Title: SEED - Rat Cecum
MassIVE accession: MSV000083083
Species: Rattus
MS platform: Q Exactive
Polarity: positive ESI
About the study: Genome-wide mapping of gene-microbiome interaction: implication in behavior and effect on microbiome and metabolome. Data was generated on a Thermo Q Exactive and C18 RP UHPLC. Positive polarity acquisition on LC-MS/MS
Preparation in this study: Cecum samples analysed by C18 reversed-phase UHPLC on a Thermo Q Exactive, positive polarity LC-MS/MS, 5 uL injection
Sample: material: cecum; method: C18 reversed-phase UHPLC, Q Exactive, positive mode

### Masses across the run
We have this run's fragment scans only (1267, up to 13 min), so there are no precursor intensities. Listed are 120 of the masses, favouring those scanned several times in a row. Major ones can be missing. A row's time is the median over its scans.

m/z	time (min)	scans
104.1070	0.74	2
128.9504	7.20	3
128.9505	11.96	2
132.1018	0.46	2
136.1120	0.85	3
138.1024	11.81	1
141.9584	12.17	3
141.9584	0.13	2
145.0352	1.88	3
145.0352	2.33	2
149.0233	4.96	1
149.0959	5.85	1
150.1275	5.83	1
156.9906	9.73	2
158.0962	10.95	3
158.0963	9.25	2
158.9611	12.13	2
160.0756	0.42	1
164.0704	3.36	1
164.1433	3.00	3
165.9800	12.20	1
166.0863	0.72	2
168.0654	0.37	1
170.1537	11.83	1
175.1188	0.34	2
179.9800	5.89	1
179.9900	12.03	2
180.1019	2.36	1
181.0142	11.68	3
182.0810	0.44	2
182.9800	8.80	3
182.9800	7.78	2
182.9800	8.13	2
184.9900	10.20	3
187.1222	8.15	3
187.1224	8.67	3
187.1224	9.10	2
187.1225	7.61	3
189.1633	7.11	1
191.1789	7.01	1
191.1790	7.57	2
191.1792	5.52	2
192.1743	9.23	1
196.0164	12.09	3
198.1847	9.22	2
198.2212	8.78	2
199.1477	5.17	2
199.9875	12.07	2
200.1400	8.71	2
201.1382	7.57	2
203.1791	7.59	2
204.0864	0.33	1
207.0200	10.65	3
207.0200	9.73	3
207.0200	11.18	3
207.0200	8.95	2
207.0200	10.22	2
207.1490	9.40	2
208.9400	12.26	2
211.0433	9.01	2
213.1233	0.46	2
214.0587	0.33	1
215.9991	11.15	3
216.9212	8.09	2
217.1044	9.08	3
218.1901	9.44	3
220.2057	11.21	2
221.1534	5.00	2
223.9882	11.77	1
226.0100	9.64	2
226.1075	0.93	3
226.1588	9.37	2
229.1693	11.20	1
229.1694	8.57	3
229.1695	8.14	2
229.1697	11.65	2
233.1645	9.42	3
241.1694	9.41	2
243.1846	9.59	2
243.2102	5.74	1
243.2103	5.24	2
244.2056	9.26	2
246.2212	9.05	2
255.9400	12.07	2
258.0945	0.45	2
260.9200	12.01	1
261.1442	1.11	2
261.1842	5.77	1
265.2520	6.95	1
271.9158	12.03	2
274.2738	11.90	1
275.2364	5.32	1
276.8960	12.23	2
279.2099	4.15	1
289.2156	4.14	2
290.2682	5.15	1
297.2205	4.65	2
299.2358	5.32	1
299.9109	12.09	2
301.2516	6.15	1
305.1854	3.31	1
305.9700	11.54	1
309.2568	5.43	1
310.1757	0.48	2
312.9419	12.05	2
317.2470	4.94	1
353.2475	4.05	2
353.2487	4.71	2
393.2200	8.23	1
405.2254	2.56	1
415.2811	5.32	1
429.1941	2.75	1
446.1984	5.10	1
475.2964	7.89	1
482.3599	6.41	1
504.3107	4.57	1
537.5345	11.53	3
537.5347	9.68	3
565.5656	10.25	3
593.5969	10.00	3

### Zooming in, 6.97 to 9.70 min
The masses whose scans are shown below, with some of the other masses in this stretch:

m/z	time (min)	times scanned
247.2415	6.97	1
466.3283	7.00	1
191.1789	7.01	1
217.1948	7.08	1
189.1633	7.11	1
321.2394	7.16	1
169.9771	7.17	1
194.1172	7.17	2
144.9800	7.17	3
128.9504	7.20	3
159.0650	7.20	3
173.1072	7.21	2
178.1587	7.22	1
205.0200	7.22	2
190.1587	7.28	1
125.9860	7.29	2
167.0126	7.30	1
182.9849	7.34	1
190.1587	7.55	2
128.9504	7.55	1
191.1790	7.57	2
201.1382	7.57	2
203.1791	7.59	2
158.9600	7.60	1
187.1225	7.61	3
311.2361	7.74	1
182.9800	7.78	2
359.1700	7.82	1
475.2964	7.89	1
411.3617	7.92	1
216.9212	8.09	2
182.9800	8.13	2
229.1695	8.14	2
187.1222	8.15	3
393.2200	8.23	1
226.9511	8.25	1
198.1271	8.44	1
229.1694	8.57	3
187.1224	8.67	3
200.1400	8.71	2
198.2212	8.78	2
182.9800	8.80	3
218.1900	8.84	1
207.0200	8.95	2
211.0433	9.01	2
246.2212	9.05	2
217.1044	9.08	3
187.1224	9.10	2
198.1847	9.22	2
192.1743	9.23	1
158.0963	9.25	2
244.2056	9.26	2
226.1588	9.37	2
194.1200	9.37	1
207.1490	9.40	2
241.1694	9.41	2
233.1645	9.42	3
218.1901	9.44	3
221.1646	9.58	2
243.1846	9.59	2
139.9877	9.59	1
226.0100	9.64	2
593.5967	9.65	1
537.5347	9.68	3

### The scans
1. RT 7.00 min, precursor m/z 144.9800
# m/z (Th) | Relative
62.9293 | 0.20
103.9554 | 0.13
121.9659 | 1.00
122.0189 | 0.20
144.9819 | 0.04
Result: Reads as inorganic or metal-containing ion.

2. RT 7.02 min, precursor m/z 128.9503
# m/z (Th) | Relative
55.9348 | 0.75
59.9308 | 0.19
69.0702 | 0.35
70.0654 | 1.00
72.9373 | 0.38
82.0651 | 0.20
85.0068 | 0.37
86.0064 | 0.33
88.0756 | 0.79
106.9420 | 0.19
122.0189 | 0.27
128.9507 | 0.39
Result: Probably not a sample metabolite as such: iron adduct ion, FeC2H3NO2+. This scan alone may not settle the call.

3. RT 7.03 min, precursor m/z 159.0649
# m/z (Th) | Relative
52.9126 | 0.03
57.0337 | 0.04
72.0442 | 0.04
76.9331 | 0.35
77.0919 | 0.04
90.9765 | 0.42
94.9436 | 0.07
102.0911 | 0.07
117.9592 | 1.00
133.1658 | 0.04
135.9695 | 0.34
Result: Reads as inorganic or metal-containing ion.

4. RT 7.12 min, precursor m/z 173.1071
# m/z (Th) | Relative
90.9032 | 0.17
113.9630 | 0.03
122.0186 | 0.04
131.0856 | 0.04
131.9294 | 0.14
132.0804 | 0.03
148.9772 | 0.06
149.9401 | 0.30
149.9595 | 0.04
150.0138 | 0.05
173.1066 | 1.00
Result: Reads as inorganic or metal-containing ion. This scan alone may not settle the call.

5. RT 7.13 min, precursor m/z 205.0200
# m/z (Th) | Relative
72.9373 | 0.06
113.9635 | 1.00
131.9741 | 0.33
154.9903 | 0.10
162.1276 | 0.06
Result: Reads as inorganic or metal-containing ion.

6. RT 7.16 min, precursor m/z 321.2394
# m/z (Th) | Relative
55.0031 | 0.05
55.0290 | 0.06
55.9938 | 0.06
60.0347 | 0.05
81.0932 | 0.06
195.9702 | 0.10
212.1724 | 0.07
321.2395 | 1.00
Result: Tentative composition C18H34NaO3+. Another ion of the same compound would help confirm this.

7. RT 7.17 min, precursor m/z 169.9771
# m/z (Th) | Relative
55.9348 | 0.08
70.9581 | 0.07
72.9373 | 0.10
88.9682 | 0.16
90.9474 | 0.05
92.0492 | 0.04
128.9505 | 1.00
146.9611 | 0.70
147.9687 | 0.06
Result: Reads as inorganic or metal-containing ion.

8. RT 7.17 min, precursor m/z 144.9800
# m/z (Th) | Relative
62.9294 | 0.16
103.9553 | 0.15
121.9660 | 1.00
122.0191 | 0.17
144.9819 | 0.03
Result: Reads as inorganic or metal-containing ion.

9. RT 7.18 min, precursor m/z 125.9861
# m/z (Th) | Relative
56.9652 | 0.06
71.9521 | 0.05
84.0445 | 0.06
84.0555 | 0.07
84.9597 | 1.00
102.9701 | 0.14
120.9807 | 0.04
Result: Probably not a sample metabolite as such: calcium adduct ion, CaC3H4NO2+.

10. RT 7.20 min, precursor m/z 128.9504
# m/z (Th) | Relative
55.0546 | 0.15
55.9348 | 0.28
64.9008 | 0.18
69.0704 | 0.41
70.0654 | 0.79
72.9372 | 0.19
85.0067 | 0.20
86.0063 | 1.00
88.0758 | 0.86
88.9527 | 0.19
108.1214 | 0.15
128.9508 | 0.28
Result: Probably not a sample metabolite as such: iron adduct ion, FeC2H3NO2+. This scan alone may not settle the call.

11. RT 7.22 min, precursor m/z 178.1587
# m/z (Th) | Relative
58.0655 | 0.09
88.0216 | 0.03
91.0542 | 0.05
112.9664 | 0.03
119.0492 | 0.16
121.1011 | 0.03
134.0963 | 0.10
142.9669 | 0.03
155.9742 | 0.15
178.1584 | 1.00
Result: Tentative composition C12H20N+.

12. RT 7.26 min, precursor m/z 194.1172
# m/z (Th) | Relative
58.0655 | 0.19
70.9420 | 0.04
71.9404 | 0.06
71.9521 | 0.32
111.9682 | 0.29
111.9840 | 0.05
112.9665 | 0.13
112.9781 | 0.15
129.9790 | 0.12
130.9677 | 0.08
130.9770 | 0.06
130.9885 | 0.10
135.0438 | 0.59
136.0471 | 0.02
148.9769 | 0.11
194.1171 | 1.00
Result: Likely formula C11H16NO2 ([M]+, ion C11H16NO2+).

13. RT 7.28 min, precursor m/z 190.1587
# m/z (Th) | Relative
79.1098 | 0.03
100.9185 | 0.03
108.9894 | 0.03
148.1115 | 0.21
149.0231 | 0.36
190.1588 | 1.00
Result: Composition C13H20N+; not identified further. This scan alone may not settle the call.

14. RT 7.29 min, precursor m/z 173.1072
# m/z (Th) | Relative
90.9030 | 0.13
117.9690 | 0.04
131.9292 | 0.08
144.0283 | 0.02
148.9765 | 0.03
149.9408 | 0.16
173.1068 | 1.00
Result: Reads as inorganic or metal-containing ion.

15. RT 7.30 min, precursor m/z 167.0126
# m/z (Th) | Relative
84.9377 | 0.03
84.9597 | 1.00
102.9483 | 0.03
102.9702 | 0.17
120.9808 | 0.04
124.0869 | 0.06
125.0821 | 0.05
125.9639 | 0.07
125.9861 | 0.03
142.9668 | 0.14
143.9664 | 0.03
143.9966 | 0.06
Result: Reads as inorganic or metal-containing ion.

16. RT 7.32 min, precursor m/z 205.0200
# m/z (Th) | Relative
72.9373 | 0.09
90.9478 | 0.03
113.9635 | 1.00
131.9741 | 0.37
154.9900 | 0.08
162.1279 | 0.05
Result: Reads as inorganic or metal-containing ion.

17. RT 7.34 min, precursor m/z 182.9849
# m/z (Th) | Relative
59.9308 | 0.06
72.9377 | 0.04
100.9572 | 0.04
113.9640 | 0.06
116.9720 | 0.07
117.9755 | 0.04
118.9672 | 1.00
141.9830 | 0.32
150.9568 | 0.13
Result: Reads as inorganic or metal-containing ion.

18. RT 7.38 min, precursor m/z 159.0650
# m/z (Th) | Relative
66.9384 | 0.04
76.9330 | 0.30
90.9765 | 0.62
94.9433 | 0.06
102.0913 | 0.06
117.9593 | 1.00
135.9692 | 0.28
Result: Reads as inorganic or metal-containing ion.

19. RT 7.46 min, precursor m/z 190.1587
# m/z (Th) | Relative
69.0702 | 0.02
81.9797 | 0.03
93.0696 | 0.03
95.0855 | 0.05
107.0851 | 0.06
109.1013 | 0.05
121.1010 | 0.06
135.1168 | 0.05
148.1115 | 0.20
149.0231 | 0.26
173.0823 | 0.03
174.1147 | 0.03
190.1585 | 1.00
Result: Composition C13H20N+; not identified further.
Fragment ions:
- 190.1585 precursor
- 148.1115 C10H14N+ (C3H6 lost)
- 135.1168 C10H15+ (C3H5N lost)
- 121.1010 C9H13+ (C4H7N lost)
- 109.1013 C8H13+ (C5H7N lost)
- 107.0851 C8H11+ (C5H9N lost)
- 95.0855 C7H11+ (C6H9N lost)
- 93.0696 C7H9+ (C6H11N lost)
- 69.0702 C5H9+

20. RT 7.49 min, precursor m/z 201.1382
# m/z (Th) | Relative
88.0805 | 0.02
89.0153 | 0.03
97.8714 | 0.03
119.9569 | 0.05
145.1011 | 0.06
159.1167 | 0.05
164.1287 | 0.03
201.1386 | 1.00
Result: Composition C13H17N2+; not identified further. This scan alone may not settle the call.

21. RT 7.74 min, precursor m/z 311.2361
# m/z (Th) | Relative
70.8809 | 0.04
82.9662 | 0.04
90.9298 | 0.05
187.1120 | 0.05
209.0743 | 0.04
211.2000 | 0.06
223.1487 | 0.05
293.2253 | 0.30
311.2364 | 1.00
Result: Tentative composition C22H31O+.
Candidates for C22H32O2 [M+H-H2O]+, with the chance of each:
- 9% CC12CCC(O)CC1CCC1C2CCC23CC=CC(=O)C2CCC13
- 3% CC12CCC(O)CC1CCC1C2CCC23C=CC(=O)CC2CCC13
- 88% something else
Fragment ions:
- 311.2364 precursor
- 293.2253 C22H29+ (H2O lost)
- 223.1487 C17H19+ (C5H12O lost)
- 187.1120 C13H15O+

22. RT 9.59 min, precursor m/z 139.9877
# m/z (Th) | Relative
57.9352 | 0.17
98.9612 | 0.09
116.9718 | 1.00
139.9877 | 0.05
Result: Reads as inorganic or metal-containing ion.

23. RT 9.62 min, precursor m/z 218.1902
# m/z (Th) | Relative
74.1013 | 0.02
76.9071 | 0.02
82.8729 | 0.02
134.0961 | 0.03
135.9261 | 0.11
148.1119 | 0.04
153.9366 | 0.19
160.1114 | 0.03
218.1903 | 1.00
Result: Tentative composition C15H24N+. This scan alone may not settle the call.

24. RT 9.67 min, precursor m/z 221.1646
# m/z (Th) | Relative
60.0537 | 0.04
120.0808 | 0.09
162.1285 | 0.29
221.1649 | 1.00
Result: Likely formula C13H20N2O ([M+H]+, ion C13H21N2O+). This scan alone may not settle the call.
Fragment ions:
- 221.1649 precursor
- 162.1285 C11H16N+ (C2H5NO lost)
- 120.0808 C8H10N+

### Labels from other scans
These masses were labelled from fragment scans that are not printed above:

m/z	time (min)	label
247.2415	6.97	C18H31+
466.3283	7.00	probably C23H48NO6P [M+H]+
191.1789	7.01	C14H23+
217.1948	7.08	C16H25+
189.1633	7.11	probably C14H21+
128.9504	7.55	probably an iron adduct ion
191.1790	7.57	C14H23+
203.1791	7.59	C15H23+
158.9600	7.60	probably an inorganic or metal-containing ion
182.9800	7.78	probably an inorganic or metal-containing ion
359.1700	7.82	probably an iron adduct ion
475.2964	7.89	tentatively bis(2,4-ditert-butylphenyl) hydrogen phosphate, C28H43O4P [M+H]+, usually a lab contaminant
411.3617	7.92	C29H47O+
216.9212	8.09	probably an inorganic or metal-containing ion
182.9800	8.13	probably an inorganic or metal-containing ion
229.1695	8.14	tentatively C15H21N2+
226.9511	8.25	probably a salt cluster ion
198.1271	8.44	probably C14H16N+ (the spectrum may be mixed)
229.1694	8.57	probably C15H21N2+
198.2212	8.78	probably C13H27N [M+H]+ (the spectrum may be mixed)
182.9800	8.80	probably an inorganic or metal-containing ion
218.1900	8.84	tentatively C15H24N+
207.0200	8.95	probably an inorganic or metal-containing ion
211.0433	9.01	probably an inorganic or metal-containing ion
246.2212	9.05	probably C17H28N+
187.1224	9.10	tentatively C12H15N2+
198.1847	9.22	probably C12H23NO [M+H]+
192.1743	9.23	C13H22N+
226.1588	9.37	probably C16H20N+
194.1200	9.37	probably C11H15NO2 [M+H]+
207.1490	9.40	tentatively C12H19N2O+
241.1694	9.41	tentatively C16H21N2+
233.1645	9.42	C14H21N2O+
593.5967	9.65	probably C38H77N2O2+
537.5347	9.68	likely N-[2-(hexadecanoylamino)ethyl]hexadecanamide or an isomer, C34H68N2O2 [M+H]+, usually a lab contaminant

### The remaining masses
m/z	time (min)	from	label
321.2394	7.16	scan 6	tentatively C18H34NaO3+
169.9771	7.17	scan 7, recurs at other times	probably an inorganic or metal-containing ion (perhaps background, or a peak's tail)
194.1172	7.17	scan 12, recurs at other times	probably C11H16NO2 [M]+ (perhaps background, or a peak's tail)
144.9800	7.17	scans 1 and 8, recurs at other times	probably an inorganic or metal-containing ion (perhaps background, or a peak's tail)
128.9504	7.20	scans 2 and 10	probably an iron adduct ion
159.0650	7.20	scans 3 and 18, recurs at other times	probably an inorganic or metal-containing ion (perhaps background, or a peak's tail)
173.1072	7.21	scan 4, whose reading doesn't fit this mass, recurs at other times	unlabelled (perhaps background, or a peak's tail)
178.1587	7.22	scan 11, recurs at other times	tentatively C12H20N+ (perhaps background, or a peak's tail)
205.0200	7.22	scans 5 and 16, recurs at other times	probably an inorganic or metal-containing ion (perhaps background, or a peak's tail)
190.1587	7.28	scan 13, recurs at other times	probably C13H20N+ (perhaps background, or a peak's tail)
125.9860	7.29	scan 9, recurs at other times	probably a calcium adduct ion (perhaps background, or a peak's tail)
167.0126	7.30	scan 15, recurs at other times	probably an inorganic or metal-containing ion (perhaps background, or a peak's tail)
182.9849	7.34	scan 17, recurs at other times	probably an inorganic or metal-containing ion (perhaps background, or a peak's tail)
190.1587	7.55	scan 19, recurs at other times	C13H20N+ (perhaps background, or a peak's tail)
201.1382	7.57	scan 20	probably C13H17N2+
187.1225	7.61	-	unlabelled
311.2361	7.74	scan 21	tentatively C22H31O+
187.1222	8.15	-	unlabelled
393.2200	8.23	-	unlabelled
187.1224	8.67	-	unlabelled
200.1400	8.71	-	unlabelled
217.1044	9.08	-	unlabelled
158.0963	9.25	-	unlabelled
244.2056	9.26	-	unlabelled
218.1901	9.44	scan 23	tentatively C15H24N+
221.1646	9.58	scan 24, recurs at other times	probably C13H20N2O [M+H]+ (perhaps background, or a peak's tail)
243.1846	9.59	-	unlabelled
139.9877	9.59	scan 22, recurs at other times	probably an inorganic or metal-containing ion (perhaps background, or a peak's tail)
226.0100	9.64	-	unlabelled